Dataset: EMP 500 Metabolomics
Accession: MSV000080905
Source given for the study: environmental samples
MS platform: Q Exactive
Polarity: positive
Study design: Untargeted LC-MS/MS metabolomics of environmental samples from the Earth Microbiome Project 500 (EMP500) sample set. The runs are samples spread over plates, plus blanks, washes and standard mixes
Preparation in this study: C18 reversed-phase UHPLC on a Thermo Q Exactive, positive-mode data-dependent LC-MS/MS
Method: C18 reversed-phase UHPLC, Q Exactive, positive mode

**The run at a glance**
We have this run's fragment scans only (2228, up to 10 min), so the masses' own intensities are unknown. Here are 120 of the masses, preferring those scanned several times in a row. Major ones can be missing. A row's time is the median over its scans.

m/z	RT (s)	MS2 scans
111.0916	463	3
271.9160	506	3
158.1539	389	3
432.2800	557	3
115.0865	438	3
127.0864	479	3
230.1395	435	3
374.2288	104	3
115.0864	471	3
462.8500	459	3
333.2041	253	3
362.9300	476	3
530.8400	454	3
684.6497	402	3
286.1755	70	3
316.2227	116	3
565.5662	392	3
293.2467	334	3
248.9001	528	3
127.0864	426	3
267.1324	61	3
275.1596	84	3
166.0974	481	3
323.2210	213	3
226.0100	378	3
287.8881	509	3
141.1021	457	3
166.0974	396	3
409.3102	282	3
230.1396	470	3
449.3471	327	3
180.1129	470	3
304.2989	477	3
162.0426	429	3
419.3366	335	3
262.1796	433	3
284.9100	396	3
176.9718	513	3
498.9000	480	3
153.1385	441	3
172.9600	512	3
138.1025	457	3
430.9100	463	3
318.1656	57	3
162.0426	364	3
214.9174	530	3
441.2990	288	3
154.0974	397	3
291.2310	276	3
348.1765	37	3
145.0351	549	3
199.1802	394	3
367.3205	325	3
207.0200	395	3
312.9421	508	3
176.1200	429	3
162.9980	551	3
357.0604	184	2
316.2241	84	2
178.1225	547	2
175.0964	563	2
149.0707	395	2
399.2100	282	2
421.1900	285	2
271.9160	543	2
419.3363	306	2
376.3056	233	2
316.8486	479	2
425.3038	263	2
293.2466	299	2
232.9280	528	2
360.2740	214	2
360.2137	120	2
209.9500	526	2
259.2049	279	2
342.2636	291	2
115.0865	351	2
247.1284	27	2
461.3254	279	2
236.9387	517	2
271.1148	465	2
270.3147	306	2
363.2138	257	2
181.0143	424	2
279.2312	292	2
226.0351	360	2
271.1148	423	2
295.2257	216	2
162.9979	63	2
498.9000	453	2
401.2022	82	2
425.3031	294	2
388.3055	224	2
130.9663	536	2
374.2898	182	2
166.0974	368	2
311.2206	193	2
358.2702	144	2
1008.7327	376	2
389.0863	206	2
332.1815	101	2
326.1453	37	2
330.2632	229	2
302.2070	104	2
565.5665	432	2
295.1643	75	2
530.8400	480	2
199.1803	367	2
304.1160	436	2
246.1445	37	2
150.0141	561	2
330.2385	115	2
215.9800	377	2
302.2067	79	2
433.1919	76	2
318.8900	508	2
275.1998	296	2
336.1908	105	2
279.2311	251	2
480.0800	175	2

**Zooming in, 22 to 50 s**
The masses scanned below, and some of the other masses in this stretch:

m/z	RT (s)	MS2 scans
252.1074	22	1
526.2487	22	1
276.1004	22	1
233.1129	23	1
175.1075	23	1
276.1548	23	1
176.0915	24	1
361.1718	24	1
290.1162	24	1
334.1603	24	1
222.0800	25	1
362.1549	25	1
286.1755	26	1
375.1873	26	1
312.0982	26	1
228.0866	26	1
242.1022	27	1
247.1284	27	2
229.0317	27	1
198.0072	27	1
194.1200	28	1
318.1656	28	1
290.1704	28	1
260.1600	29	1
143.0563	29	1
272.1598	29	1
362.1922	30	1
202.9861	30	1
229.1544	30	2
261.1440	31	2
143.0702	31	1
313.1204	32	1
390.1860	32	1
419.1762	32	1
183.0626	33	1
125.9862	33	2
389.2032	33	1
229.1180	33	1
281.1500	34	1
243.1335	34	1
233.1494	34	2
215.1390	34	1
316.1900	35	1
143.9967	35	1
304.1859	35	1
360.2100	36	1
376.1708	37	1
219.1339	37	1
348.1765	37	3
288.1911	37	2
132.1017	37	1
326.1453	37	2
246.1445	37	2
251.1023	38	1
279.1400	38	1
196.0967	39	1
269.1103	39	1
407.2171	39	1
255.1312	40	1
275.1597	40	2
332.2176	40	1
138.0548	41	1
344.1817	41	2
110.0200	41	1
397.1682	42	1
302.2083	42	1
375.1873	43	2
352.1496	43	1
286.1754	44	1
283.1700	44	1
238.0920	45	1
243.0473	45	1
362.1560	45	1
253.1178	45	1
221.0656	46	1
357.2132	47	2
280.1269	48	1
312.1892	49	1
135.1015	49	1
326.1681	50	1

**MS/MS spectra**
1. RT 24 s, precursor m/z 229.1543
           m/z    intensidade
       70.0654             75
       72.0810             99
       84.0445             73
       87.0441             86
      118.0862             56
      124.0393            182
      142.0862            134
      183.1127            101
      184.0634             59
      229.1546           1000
C11H21N2O3+; most likely C11H20N2O3 as [M+H]+. No structure assigned.

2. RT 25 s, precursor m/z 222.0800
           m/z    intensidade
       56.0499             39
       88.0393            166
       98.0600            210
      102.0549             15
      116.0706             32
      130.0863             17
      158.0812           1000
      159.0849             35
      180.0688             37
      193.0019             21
C8H16NO4S+; most likely C8H15NO4S as [M+H]+. No structure assigned. Class: Carboxylic acids and derivatives.

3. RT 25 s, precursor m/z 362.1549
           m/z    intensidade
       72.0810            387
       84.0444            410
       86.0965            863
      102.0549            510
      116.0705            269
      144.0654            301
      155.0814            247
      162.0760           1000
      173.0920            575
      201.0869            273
Assigned ions: 173.0920 C7H13N2O3+, 162.0760 C6H12NO4+, 102.0549 C4H8NO2+, 86.0965 C5H12N+, 84.0444 C4H6NO+, 72.0810 C4H10N+. C14H24N3O8+; most likely C14H23N3O8 as [M+H]+. No structure assigned.
Candidates for C14H23N3O8 [M+H]+, with the chance of each:
  COC(=O)C(CCC(=O)O)NC(=O)C(CCC(=O)O)NC(=O)C(C)N (in silico): 0.05
  CCOC(=O)C(CC(=O)O)NC(=O)C(CCC(=O)O)NC(=O)C(C)N (in silico): 0.04
  Val-Glu-Asp, CC(C)C(N)C(=O)NC(CCC(=O)O)C(=O)NC(CC(=O)O)C(=O)O: 0.04
  other: 0.87

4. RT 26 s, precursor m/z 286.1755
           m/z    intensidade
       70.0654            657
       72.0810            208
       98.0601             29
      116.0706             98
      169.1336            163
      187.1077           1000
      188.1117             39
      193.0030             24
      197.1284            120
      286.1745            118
Fragments: 187.1077 C8H15N2O3+, 70.0654 C4H8N+. Tentatively Val-Pro-Ala, CC(NC(=O)C1CCCN1C(=O)C(N)C(C)C)C(=O)O or a related isomer (C13H23N3O4, [M+H]+).

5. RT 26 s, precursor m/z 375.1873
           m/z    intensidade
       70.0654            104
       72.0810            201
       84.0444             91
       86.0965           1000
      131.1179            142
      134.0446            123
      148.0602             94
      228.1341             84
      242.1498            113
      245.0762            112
Tentatively Leu-Asp-Gln, CC(C)CC(N)C(=O)NC(CC(=O)O)C(=O)NC(CCC(N)=O)C(=O)O or a related isomer (C15H26N4O7, [M+H]+).

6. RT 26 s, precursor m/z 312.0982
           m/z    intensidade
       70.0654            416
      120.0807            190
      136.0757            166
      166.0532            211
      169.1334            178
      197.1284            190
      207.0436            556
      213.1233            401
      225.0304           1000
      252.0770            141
Neutral losses: C2H4O2 to 252.0770. By mass alone: 136.0757 C8H10NO+, 120.0807 C8H10N+, 70.0654 C4H8N+. Commonly read as 136.0757 (tyrosine immonium), 120.0807 (phenylalanine immonium), 70.0654 (proline immonium), though other structures fit.

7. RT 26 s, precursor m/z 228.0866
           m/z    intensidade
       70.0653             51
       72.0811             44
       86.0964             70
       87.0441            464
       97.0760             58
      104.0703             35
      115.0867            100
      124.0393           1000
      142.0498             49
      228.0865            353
Tentative composition C10H14NO5+. This ion alone may not settle the call.

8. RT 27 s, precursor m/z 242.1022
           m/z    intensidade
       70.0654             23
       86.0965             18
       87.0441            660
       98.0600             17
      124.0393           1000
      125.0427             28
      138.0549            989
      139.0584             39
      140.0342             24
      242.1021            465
Ion formula C11H16NO5+; adduct and structure open. This scan alone may not settle the call.
Candidates for C11H15NO5 [M+H]+, with the chance of each:
  COC1=C(OC)C(=O)C(N(C)C)=C(CO)C1=O: 0.11
  other: 0.89

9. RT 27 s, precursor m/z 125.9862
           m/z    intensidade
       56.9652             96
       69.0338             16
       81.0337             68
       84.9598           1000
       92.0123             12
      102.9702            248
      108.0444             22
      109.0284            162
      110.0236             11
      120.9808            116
Likely calcium adduct ion: CaC3H4NO2+.

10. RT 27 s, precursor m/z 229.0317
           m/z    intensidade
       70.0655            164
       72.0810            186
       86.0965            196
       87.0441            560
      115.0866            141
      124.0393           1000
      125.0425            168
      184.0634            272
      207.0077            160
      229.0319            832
By mass alone: 124.0393 C6H6NO2+, 87.0441 C4H7O2+.

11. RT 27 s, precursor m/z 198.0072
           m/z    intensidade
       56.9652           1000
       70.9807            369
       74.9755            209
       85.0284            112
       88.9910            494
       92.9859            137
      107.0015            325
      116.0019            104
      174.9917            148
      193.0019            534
Likely calcium adduct ion: CaC6H8NO4+.

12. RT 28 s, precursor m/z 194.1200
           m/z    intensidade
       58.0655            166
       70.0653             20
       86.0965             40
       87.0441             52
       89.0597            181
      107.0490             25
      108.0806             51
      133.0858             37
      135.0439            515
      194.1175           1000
Assigned ions: 135.0439 C8H7O2+, 108.0806 C7H10N+, 87.0441 C4H7O2+, 58.0655 C3H8N+. C11H16NO2+; most likely C11H15NO2 as [M+H]+. No structure assigned.
Candidates for C11H15NO2 [M+H]+, with the chance of each:
  Butyl 4-aminobenzoate, CCCCOC(=O)c1ccc(N)cc1: 0.20
  pentyl pyridine-4-carboxylate, CCCCCOC(=O)c1ccncc1: 0.04
  other: 0.76

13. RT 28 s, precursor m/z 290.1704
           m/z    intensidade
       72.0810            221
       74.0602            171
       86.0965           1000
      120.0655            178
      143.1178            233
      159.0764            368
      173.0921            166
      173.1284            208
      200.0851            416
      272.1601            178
C12H24N3O5+; most likely C12H23N3O5 as [M+H]+. No structure assigned.

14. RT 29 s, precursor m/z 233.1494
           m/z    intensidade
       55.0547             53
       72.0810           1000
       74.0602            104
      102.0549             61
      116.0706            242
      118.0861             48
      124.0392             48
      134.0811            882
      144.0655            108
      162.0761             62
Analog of Val-Glu (CC(C)C(N)C(=O)NC(CCC(=O)O)C(=O)O); mass difference -13.9793, +H2 -O. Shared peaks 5, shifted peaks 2. So [M+H]+ of C10H20N2O4. Most simply a carbonyl reduced to CH2, position undetermined. The scaffold is a hypothesis.

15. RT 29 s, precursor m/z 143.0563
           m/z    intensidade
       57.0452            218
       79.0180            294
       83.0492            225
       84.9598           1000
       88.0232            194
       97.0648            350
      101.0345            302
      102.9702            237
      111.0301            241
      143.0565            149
Neutral losses: CH4O to 111.0301. By mass alone: 101.0345 C3H5N2O2+, 97.0648 C6H9O+, 83.0492 C5H7O+, 57.0452 C2H5N2+.

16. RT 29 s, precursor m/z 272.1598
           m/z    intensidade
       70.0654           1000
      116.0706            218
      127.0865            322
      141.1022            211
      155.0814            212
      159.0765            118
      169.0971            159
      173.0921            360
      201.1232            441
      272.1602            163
Comes out with scan 13, and together they fit one molecule, C12H23N3O5, as [M+H]+ there and [M+H-H2O]+ here. That would make the ion C12H22N3O4+.

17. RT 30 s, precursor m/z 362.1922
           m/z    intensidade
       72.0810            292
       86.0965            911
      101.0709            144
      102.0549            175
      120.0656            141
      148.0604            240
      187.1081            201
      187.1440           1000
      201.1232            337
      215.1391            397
Fragments: 215.1391 C10H19N2O3+, 187.1440 C9H19N2O2+, 86.0965 C5H12N+. C15H28N3O7+; most likely C15H27N3O7 as [M+H]+. No structure assigned. Class: Polypeptides.
Candidates for C15H27N3O7 [M+H]+, with the chance of each:
  Leu-Thr-Glu, CC(C)CC(N)C(=O)NC(C(=O)NC(CCC(=O)O)C(=O)O)C(C)O: 0.12
  Ile-Thr-Glu, CCC(C)C(N)C(=O)NC(C(=O)NC(CCC(=O)O)C(=O)O)C(C)O: 0.09
  other: 0.79

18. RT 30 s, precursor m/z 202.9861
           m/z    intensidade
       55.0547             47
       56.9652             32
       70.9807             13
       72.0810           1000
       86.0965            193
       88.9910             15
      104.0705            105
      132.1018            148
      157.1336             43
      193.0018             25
Not annotated.

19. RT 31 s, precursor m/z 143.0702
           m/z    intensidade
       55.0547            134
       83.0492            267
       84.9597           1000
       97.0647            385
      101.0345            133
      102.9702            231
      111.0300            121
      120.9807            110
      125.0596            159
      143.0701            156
Tentative composition C7H11O3+. May be an in-source fragment. Some main peaks are unassigned, so the spectrum may be mixed.

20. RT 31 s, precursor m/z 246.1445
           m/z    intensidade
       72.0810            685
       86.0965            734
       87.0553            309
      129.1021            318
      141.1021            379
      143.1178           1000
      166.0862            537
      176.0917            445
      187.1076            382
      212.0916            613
C10H20N3O4+; most likely C10H19N3O4 as [M+H]+. No structure assigned. Class: Carboxylic acids and derivatives.

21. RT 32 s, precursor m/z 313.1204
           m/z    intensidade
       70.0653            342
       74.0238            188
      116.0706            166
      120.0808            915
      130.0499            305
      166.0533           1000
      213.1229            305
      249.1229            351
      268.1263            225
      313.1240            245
C14H21N2O4S+; most likely C14H20N2O4S as [M+H]+. No structure assigned.
Candidates for C14H20N2O4S [M+H]+, with the chance of each:
  CS(=O)CCC(NC(=O)C(N)Cc1ccccc1)C(=O)O: 0.52
  other: 0.48

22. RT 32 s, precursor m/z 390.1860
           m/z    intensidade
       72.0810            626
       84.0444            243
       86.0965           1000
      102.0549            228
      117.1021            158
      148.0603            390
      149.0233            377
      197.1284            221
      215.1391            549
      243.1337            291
Tentatively Leu-Glu-Glu, CC(C)CC(N)C(=O)NC(CCC(=O)O)C(=O)NC(CCC(=O)O)C(=O)O or a related isomer (C16H27N3O8, [M+H]+). Class: Polypeptides.
Candidates for C16H27N3O8 [M+H]+, with the chance of each:
  Leu-Glu-Glu, CC(C)CC(N)C(=O)NC(CCC(=O)O)C(=O)NC(CCC(=O)O)C(=O)O: 0.40
  Ile-Glu-Glu, CCC(C)C(N)C(=O)NC(CCC(=O)O)C(=O)NC(CCC(=O)O)C(=O)O: 0.06
  other: 0.54

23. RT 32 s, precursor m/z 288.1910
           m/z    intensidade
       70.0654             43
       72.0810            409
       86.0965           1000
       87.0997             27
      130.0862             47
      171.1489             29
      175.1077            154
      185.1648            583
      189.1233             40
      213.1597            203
Assigned ions: 185.1648 C10H21N2O+, 86.0965 C5H12N+. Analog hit: Leucylvaline | CC(C)CC(N)C(=O)NC(C(=O)O)C(C)C | [M+H]+ | delta +57.0215 | +C2H3NO. 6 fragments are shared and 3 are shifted. Likely C13H25N3O4, observed as [M+H]+. Likely change: a glycine residue added. The scaffold is a hypothesis.

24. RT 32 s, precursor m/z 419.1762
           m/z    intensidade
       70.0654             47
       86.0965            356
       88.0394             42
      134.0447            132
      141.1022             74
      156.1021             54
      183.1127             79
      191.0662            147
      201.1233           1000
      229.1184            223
Peaks explained: 229.1184 C10H17N2O4+, 201.1233 C9H17N2O3+, 191.0662 C6H11N2O5+, 86.0965 C5H12N+. C16H27N4O9+; most likely C16H26N4O9 as [M+H]+. No structure assigned. Class: Polypeptides.
Candidates for C16H26N4O9 [M+H]+, with the chance of each:
  CC(C)CC(NC(=O)C(N)CC(=O)O)C(=O)NCC(=O)NC(CC(=O)O)C(=O)O (in silico): 0.10
  other: 0.90

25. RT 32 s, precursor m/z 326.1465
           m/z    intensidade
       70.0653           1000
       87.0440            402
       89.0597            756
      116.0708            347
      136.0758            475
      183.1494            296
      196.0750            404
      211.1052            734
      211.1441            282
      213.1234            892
C13H25KN3O4+; most likely C13H25N3O4 as [M+K]+. No structure assigned. Class: Polypeptides. This ion alone may not settle the call.

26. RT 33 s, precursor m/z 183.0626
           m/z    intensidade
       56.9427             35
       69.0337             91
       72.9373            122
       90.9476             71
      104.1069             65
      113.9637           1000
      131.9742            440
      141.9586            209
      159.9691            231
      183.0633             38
Tentative composition C7H12NaO4+. Some main peaks are unassigned, so the spectrum may be mixed.

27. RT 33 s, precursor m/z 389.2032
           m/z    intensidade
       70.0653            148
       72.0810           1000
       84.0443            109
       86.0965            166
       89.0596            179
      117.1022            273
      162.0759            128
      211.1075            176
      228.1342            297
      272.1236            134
Assigned product ions: 228.1342 C10H18N3O3+, 117.1022 C5H13N2O+, 72.0810 C4H10N+. C16H29N4O7+; most likely C16H28N4O7 as [M+H]+. No structure assigned.

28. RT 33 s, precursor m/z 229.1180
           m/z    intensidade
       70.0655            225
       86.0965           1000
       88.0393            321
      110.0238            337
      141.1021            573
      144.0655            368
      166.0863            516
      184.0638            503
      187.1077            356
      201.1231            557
Comes out with scan 20, and the two masses fit one molecule, C10H19N3O4, as [M+H]+ there and [M+H-NH3]+ here. So this ion is probably C10H17N2O4+.

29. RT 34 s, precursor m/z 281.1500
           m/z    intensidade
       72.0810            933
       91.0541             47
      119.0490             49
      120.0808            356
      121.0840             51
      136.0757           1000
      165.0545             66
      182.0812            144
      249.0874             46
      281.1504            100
Assigned product ions: 136.0757 C8H10NO+, 72.0810 C4H10N+. Likely Val-Tyr, CC(C)C(N)C(=O)NC(Cc1ccc(O)cc1)C(=O)O or a close isomer (C14H20N2O4, [M+H]+). Class: Carboxylic acids and derivatives.

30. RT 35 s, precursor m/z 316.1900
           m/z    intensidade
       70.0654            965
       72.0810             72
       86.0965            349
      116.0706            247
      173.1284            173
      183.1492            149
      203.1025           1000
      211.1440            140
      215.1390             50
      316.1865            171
By mass alone: 116.0706 C5H10NO2+, 86.0965 C5H12N+, 72.0810 C4H10N+, 70.0654 C4H8N+. Commonly read as 86.0965 (leucine or isoleucine immonium), 70.0654 (proline immonium), though other structures fit.

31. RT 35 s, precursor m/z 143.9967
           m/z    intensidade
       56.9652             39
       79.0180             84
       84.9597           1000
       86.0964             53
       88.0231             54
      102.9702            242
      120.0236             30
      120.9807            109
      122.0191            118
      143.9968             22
Reads as inorganic or metal-containing ion.

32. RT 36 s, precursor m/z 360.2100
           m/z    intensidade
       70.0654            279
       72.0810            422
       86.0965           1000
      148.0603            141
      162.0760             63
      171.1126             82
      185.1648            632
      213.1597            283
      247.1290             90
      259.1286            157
C16H30N3O6+; most likely C16H29N3O6 as [M+H]+. No structure assigned. This scan alone may not settle the call.
Candidates for C16H29N3O6 [M+H]+, with the chance of each:
  Val-Ile-Glu, CCC(C)C(NC(=O)C(N)C(C)C)C(=O)NC(CCC(=O)O)C(=O)O: 0.04
  Leu-Val-Glu, CC(C)CC(N)C(=O)NC(C(=O)NC(CCC(=O)O)C(=O)O)C(C)C: 0.03
  Ile-Val-Glu, CCC(C)C(N)C(=O)NC(C(=O)NC(CCC(=O)O)C(=O)O)C(C)C: 0.03
  other: 0.90

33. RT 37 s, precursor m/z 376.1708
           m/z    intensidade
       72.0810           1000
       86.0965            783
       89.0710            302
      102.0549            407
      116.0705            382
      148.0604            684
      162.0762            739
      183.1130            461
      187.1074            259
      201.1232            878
Peaks explained: 201.1232 C9H17N2O3+, 72.0810 C4H10N+. C15H26N3O8+; most likely C15H25N3O8 as [M+H]+. No structure assigned.

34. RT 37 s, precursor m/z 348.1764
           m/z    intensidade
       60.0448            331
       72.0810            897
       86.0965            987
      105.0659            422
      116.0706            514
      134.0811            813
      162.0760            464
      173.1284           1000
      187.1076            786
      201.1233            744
Peaks explained: 173.1284 C8H17N2O2+, 86.0965 C5H12N+, 72.0810 C4H10N+. C14H26N3O7+; most likely C14H25N3O7 as [M+H]+. No structure assigned.

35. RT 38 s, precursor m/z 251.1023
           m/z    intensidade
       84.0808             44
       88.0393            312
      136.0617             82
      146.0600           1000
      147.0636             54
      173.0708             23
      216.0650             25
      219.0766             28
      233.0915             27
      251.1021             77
C12H15N2O4+; most likely C12H14N2O4 as [M+H]+. No structure assigned.
Candidates for C12H14N2O4 [M+H]+, with the chance of each:
  COC(=O)C(N)CC1(O)C(=O)Nc2ccccc21 (in silico): 0.10
  other: 0.90

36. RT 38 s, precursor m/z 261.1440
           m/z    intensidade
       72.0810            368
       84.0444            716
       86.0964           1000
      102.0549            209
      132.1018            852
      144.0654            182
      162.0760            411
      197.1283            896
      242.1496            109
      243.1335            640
C11H21N2O5+; most likely C11H20N2O5 as [M+H]+. No structure assigned. Class: Carboxylic acids and derivatives.
Candidates for C11H20N2O5 [M+H]+, with the chance of each:
  glutamylisoleucine, CCC(C)C(NC(=O)C(N)CCC(=O)O)C(=O)O: 0.43
  Glu-Leu, CC(C)CC(NC(=O)C(N)CCC(=O)O)C(=O)O: 0.03
  gamma-Glu-Ile, CCC(C)C(NC(=O)CCC(N)C(=O)O)C(=O)O: 0.03
  other: 0.51

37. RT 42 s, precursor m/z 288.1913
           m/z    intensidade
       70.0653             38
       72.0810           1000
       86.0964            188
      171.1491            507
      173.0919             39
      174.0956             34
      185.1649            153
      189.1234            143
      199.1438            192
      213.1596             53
C13H26N3O4+; most likely C13H25N3O4 as [M+H]+. No structure assigned.
Candidates for C13H25N3O4 [M+H]+, with the chance of each:
  Val-Val-Ala, CC(NC(=O)C(NC(=O)C(N)C(C)C)C(C)C)C(=O)O: 0.27
  Val-Ala-Val, CC(NC(=O)C(N)C(C)C)C(=O)NC(C(=O)O)C(C)C: 0.07
  other: 0.66

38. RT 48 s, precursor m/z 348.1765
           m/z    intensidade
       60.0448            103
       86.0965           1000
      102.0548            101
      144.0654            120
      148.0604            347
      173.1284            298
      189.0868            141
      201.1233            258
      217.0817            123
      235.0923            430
C14H26N3O7+; most likely C14H25N3O7 as [M+H]+. No structure assigned. Class: Polypeptides.
Candidates for C14H25N3O7 [M+H]+, with the chance of each:
  Ile-Ser-Glu, CCC(C)C(N)C(=O)NC(CO)C(=O)NC(CCC(=O)O)C(=O)O: 0.10
  Leu-Ser-Glu, CC(C)CC(N)C(=O)NC(CO)C(=O)NC(CCC(=O)O)C(=O)O: 0.06
  other: 0.84

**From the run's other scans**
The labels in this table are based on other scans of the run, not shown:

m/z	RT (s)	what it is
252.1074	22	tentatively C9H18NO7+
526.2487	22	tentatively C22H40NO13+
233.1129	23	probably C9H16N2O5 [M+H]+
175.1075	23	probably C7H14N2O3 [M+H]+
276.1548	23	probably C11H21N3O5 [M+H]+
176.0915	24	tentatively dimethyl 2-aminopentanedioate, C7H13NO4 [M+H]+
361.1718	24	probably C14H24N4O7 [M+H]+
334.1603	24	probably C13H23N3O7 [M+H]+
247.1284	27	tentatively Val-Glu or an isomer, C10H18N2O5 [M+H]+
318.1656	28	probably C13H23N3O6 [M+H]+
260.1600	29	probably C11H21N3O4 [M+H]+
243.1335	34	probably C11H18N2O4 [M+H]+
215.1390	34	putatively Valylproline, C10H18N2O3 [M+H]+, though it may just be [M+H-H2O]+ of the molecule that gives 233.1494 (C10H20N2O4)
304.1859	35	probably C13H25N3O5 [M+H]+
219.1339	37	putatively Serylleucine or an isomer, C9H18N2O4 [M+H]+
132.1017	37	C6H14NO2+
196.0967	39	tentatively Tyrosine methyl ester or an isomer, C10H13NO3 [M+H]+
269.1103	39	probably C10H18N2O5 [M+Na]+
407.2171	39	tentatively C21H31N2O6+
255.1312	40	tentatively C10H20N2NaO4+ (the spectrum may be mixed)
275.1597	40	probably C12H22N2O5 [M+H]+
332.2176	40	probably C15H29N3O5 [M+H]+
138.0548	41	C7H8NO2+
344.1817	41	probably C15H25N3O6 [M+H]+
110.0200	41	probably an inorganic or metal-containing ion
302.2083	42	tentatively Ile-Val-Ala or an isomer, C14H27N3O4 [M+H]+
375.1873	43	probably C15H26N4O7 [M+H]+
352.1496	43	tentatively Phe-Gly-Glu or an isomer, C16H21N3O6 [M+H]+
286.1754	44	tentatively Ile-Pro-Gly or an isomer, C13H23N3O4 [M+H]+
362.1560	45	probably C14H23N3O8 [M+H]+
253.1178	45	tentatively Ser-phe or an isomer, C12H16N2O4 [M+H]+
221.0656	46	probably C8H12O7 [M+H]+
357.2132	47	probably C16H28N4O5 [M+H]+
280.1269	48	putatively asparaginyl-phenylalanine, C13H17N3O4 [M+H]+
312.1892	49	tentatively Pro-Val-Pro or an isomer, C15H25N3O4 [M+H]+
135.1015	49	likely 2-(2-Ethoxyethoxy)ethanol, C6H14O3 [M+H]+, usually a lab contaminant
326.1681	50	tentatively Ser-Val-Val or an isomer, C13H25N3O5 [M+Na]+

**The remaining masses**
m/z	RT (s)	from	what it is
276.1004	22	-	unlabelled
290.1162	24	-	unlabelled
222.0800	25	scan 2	probably C8H15NO4S [M+H]+
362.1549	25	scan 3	probably C14H23N3O8 [M+H]+
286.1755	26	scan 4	tentatively Val-Pro-Ala or an isomer, C13H23N3O4 [M+H]+
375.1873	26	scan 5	tentatively Leu-Asp-Gln or an isomer, C15H26N4O7 [M+H]+
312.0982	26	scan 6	unlabelled
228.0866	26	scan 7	tentatively C10H14NO5+
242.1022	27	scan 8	probably C11H16NO5+
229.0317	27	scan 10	unlabelled
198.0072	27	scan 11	probably a calcium adduct ion
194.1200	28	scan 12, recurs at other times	probably C11H15NO2 [M+H]+ (perhaps background, or a peak's tail)
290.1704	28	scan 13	probably C12H23N3O5 [M+H]+
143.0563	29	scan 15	unlabelled
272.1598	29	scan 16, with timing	probably [M+H-H2O]+ of the molecule that gives 290.1704 (C12H23N3O5)
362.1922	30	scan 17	probably C15H27N3O7 [M+H]+
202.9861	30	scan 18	unlabelled
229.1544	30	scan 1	probably C11H20N2O3 [M+H]+
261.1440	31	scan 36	probably C11H20N2O5 [M+H]+
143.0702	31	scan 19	tentatively C7H11O3+ (the spectrum may be mixed)
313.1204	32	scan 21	probably C14H20N2O4S [M+H]+
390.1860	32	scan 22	tentatively Leu-Glu-Glu or an isomer, C16H27N3O8 [M+H]+
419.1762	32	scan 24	probably C16H26N4O9 [M+H]+
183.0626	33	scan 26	tentatively C7H12NaO4+ (the spectrum may be mixed)
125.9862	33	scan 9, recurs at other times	probably a calcium adduct ion (perhaps background, or a peak's tail)
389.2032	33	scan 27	probably C16H28N4O7 [M+H]+
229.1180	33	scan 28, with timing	probably [M+H-NH3]+ of the molecule that gives 246.1445 (C10H19N3O4)
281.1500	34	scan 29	likely Val-Tyr or an isomer, C14H20N2O4 [M+H]+
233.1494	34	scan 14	probably C10H20N2O4 [M+H]+
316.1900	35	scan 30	unlabelled
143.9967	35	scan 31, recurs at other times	probably an inorganic or metal-containing ion (perhaps background, or a peak's tail)
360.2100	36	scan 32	probably C16H29N3O6 [M+H]+
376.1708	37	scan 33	probably C15H25N3O8 [M+H]+
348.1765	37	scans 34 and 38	probably C14H25N3O7 [M+H]+
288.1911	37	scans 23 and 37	probably C13H25N3O4 [M+H]+
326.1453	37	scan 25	probably C13H25N3O4 [M+K]+
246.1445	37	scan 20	probably C10H19N3O4 [M+H]+
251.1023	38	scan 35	probably C12H14N2O4 [M+H]+
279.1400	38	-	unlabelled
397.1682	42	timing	probably [M+Na]+ of the molecule that gives 375.1873 (C15H26N4O7)
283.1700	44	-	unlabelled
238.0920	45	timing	probably [M+NH4]+ of the molecule that gives 221.0656 (C8H12O7)
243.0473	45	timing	probably [M+Na]+ of the molecule that gives 221.0656 (C8H12O7)

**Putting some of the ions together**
- At 28 s, 2 masses probably come from one molecule, C12H23N3O5: 290.1704 [M+H]+ and 272.1598 [M+H-H2O]+.
- At 37 s, 2 masses probably come from one molecule, C10H19N3O4: 246.1445 [M+H]+ and 229.1180 [M+H-NH3]+.
- At 43 s, 2 masses probably come from one molecule, C15H26N4O7: 375.1873 [M+H]+ and 397.1682 [M+Na]+.
- At 46 s, 3 masses probably come from one molecule, C8H12O7: 221.0656 [M+H]+, 243.0473 [M+Na]+ and 238.0920 [M+NH4]+.